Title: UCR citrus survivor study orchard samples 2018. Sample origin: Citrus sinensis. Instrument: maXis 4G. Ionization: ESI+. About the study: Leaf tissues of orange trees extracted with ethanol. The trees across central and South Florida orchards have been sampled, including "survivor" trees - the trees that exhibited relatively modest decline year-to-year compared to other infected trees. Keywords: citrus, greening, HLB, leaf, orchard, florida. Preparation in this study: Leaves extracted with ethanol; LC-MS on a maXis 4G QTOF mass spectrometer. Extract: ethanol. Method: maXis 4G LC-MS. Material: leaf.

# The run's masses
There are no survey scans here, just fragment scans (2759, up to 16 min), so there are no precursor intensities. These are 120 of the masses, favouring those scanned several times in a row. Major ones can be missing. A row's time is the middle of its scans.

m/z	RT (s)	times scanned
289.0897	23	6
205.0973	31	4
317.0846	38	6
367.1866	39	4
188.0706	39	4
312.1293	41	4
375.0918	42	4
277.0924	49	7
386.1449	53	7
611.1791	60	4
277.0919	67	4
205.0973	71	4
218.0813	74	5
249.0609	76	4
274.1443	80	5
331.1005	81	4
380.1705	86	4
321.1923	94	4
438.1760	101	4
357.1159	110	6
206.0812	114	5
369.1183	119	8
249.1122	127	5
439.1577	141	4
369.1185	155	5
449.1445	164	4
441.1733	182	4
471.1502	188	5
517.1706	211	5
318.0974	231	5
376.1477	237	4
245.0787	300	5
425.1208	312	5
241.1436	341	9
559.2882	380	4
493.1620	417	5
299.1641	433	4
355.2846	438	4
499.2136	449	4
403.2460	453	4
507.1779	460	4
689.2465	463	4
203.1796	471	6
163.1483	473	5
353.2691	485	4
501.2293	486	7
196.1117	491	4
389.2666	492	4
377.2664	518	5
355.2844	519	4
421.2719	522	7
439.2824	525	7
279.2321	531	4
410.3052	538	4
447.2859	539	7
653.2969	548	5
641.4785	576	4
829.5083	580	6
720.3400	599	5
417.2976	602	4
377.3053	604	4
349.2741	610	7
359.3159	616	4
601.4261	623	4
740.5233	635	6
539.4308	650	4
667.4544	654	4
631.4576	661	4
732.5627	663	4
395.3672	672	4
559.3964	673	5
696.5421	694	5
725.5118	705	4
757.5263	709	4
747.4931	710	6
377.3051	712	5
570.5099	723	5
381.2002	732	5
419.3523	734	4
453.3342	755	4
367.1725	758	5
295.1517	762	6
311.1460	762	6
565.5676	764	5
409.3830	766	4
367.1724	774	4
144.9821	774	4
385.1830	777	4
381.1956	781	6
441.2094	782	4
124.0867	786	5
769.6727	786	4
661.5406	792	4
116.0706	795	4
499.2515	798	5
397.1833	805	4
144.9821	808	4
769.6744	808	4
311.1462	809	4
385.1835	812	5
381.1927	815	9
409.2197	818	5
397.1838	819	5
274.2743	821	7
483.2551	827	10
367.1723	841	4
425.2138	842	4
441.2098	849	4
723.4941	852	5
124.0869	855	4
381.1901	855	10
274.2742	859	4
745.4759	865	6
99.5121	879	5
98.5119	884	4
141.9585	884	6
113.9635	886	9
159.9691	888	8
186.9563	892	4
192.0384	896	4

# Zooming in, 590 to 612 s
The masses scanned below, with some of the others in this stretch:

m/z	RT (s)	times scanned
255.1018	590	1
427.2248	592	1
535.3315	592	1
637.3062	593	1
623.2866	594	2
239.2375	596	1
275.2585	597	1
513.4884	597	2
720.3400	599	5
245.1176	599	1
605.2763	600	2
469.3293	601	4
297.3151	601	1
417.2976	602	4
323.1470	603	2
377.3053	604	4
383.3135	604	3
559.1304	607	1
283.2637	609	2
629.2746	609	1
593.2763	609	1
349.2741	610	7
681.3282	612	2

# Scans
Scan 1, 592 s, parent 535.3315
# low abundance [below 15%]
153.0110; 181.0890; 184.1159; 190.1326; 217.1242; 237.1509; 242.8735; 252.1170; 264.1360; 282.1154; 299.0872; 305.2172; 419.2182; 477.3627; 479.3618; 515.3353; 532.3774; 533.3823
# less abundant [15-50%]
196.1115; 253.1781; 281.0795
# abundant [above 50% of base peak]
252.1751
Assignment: Tentative composition C28H47N4O4S+. Estimated probability 0.57.
Peaks: 153.0110: C6H5N2OS+; 181.0890: C7H17O3S+; 184.1159: C10H18NS+; 252.1170: C12H18N3OS+; 252.1751: C18H22N+; 282.1154: C14H20NO3S+

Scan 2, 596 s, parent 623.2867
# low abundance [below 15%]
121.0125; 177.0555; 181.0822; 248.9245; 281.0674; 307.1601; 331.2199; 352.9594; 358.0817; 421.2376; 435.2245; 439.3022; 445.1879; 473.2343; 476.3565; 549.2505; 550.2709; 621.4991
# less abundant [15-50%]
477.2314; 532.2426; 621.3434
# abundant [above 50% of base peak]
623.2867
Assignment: Tentative composition C36H39N4O6+. This scan alone may not settle the call. Estimated probability 0.80.
Peaks: 121.0125: C3H5O5+; 177.0555: C10H9O3+; 181.0822: C5H13N2O5+; 281.0674: C14H9N4O3+; 307.1601: C11H23N4O6+; 358.0817: C20H12N3O4+; 435.2245: C21H31N4O6+; 473.2343: C31H29N4O+; 477.2314: C35H29N2+; 532.2426: C30H34N3O6+; 623.2867: C36H39N4O6+ precursor

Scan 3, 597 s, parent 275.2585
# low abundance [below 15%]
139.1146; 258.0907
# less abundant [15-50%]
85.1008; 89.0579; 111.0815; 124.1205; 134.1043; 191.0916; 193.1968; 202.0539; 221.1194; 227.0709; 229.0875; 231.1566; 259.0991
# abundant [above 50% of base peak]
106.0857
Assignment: Tentative composition C16H35O3+. Another ion of the same compound would help confirm this.

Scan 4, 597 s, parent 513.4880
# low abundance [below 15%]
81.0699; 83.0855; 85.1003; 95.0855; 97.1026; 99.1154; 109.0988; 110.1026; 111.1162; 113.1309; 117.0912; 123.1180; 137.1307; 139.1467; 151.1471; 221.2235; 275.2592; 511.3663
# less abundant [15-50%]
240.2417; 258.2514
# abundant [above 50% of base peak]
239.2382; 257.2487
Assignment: Tentative composition C32H65O4+. This scan alone may not settle the call.

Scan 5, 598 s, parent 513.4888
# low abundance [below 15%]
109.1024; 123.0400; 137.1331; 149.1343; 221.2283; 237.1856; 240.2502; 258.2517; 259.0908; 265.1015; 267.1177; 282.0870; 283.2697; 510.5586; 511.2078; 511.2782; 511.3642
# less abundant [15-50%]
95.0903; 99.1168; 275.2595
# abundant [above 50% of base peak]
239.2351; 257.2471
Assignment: Tentative composition C32H65O4+. This scan alone may not settle the call.

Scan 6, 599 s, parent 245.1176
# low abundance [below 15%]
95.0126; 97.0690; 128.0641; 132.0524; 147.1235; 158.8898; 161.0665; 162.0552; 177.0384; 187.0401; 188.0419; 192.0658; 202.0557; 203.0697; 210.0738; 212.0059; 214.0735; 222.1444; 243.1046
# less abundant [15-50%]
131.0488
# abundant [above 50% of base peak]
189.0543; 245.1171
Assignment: C15H17O3+; most likely C15H16O3 as [M+H]+. No structure assigned.

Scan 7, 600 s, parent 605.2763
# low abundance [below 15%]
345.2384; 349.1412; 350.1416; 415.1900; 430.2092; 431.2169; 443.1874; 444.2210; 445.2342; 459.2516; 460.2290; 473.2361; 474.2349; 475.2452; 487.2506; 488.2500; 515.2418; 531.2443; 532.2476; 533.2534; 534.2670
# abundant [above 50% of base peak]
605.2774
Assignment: Tentative composition C36H37N4O5+. Another ion of the same compound would help confirm this. Estimated probability 0.62.
Peaks: 349.1412: C20H19N3O3+•; 415.1900: C27H27O4+; 473.2361: C33H31NO2+•; 475.2452: C28H33N3O4+•; 487.2506: C34H33NO2+•; 515.2418: C30H33N3O5+•; 532.2476: C35H34NO4+; 533.2534: C33H33N4O3+; 605.2774: C36H37N4O5+ precursor

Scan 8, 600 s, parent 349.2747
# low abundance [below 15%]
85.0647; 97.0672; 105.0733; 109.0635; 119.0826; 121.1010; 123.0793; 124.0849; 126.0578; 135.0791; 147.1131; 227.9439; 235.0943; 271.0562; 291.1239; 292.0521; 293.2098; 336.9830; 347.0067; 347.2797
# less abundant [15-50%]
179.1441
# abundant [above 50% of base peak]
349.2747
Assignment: Composition C22H37O3+; not identified further. This scan alone may not settle the call.

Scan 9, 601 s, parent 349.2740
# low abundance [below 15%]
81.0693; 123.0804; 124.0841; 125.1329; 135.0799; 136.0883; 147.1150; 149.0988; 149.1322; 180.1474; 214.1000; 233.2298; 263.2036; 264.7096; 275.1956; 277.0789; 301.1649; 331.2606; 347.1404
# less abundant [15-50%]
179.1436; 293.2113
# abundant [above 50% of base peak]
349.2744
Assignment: C22H37O3+; most likely C22H36O3 as [M+H]+. No structure assigned. Estimated probability 0.78.
Peaks: 81.0693: C6H9+; 123.0804: C8H11O+; 125.1329: C9H17+; 135.0799: C9H11O+; 136.0883: C9H12O+•; 149.1322: C11H17+; 179.1436: C12H19O+; 293.2113: C18H29O3+; 349.2744: C22H37O3+ precursor
Possible structures for C22H36O3 [M+H]+ (probability): CCCC=Cc1oc(CCCCCCCCCCC(=O)O)c(C)c1C: 20%; 12,15-Epoxy-13,14-dimethyleicosa-10,12,14-trienoic acid, CCCCCc1oc(C=CCCCCCCCCC(=O)O)c(C)c1C: 20%; none of these: 60%

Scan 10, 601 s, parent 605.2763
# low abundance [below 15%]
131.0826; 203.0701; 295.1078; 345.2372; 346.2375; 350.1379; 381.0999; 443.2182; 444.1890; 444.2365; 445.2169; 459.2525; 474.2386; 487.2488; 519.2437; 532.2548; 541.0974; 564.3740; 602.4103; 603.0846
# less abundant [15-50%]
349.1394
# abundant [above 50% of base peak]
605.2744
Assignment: Tentative composition C36H37N4O5+. Another ion of the same compound would help confirm this.

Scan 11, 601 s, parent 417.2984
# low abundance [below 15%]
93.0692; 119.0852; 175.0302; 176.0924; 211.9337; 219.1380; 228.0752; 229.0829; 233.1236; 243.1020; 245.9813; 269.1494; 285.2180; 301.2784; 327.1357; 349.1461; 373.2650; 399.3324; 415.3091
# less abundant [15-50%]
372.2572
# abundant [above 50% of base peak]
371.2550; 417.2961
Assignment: Tentative composition C24H42NaO4+. This scan alone may not settle the call. Estimated probability 0.84.
Peaks: 93.0692: C7H9+; 119.0852: C9H11+; 219.1380: C14H19O2+; 285.2180: C18H30NaO+; 371.2550: C22H36NaO3+; 417.2961: C24H42NaO4+ precursor

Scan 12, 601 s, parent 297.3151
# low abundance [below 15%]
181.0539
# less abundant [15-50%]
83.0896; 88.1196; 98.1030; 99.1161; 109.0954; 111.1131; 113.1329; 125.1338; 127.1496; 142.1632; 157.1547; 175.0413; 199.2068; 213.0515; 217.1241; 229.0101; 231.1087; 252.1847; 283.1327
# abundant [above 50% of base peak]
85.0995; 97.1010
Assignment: Tentative composition C20H41O+. Much of the strong signal is not assigned to this ion.

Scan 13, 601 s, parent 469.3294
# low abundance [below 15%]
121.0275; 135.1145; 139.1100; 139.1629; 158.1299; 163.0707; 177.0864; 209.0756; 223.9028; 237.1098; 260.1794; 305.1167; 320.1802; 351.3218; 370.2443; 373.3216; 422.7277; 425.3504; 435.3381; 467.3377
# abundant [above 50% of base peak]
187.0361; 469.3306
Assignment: Tentative composition C30H45O4+. This scan alone may not settle the call.

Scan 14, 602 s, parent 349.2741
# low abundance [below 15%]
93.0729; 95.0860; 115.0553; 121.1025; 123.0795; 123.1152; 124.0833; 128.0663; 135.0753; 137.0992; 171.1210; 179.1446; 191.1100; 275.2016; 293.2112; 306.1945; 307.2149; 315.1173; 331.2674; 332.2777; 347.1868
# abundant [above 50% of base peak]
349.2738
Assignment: Composition C22H37O3+; not identified further.

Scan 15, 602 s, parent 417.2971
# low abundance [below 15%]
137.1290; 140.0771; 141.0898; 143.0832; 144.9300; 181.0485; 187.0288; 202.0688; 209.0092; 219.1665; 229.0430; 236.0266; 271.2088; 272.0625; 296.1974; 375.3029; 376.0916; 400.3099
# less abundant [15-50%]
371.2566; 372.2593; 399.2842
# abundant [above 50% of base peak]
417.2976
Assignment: Tentative composition C24H42NaO4+. This scan alone may not settle the call.

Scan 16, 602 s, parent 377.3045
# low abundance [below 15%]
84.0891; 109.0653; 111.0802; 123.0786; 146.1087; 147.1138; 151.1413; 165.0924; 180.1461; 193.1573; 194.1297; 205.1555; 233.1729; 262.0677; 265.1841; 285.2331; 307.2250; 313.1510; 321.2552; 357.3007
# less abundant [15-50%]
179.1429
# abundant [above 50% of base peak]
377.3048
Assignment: Tentative composition C24H41O3+. Estimated probability 0.73.
Peaks: 109.0653: C7H9O+; 111.0802: C7H11O+; 179.1429: C12H19O+; 377.3048: C24H41O3+ precursor

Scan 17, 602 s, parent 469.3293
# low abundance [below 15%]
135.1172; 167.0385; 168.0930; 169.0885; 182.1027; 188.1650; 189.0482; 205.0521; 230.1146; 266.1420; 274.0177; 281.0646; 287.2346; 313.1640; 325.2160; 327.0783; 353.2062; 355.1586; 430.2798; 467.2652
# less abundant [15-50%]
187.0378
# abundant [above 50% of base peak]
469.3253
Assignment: Fragments with one fitting formula: 135.1172 C10H15+.

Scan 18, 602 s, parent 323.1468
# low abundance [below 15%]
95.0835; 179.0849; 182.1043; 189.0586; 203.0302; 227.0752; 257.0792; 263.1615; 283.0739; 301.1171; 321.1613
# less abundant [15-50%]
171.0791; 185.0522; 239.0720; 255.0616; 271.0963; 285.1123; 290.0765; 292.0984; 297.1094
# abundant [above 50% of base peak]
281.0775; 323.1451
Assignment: Tentative composition C15H24NaO6+. This spectrum alone may not be enough to confirm it. Much of the strong signal is not assigned to this ion.

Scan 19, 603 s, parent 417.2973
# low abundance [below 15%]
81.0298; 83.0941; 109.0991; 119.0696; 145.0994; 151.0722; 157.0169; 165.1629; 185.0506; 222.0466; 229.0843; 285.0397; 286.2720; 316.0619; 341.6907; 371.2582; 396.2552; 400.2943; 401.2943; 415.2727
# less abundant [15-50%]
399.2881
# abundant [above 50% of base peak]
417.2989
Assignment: Tentative composition C24H42NaO4+. This scan alone may not settle the call.

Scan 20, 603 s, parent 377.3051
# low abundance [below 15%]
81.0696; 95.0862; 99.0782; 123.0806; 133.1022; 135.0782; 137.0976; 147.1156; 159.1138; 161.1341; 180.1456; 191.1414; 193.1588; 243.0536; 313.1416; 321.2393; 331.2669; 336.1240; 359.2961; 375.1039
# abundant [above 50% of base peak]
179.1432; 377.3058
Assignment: Composition C24H41O3+; not identified further. This scan alone may not settle the call. Estimated probability 0.97.
Peaks: 123.0806: C8H11O+; 179.1432: C12H19O+; 193.1588: C13H21O+; 377.3058: C24H41O3+ precursor

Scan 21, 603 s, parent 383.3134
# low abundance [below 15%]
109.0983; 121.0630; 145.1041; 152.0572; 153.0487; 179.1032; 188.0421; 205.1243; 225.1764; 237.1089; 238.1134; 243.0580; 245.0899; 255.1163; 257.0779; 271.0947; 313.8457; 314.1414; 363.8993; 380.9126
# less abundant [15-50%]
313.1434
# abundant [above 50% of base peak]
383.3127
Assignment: Unassigned.

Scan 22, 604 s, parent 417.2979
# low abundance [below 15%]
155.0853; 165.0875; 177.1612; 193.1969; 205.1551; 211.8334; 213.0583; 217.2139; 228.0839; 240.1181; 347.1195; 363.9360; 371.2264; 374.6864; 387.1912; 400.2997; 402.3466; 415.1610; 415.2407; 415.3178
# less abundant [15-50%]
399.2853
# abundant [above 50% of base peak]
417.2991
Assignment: Tentative composition C24H42NaO4+.

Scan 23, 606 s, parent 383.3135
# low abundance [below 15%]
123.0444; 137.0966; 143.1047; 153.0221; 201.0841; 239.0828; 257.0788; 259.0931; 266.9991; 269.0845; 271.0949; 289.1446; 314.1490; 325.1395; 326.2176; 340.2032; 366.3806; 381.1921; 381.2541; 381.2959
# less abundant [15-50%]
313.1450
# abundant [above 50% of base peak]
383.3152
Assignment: Fragments with one fitting formula: 123.0444 C7H7O2+.

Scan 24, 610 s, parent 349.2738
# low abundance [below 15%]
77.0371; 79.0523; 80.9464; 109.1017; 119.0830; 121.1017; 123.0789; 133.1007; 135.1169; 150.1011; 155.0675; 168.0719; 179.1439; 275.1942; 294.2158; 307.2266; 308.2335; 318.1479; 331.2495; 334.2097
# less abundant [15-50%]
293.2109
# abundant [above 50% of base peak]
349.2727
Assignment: Composition C22H37O3+; not identified further. Estimated probability 0.95.
Peaks: 109.1017: C8H13+; 121.1017: C9H13+; 133.1007: C10H13+; 135.1169: C10H15+; 179.1439: C12H19O+; 293.2109: C18H29O3+; 307.2266: C19H31O3+; 308.2335: C19H32O3+•

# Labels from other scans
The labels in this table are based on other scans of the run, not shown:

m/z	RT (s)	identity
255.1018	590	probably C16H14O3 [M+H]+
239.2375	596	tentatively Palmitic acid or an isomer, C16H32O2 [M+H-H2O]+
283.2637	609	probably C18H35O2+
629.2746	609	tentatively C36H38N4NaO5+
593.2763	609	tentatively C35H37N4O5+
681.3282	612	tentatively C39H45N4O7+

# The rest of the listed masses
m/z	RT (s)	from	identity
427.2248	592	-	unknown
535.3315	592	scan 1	tentatively C28H47N4O4S+
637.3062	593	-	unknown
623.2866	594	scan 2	tentatively C36H39N4O6+
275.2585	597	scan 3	tentatively C16H35O3+
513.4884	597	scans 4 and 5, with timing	probably [2M+H]+ of the molecule that gives 239.2375 (tentatively Palmitic acid or an isomer)
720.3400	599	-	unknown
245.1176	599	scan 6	probably C15H16O3 [M+H]+
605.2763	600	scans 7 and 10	tentatively C36H37N4O5+
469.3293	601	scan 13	tentatively C30H45O4+
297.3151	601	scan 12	tentatively C20H41O+ (the spectrum may be mixed)
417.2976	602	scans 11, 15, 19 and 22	tentatively C24H42NaO4+
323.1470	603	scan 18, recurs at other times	tentatively C15H24NaO6+ (the spectrum may be mixed) (perhaps background, or a peak's tail)
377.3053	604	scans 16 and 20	tentatively C24H41O3+
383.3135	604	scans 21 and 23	unknown
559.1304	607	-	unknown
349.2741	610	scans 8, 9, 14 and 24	probably C22H36O3 [M+H]+

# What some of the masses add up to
- At 596 s, 2 masses probably come from one molecule, tentatively Palmitic acid or an isomer (C16H32O2): 239.2375 [M+H-H2O]+ and 513.4884 [2M+H]+.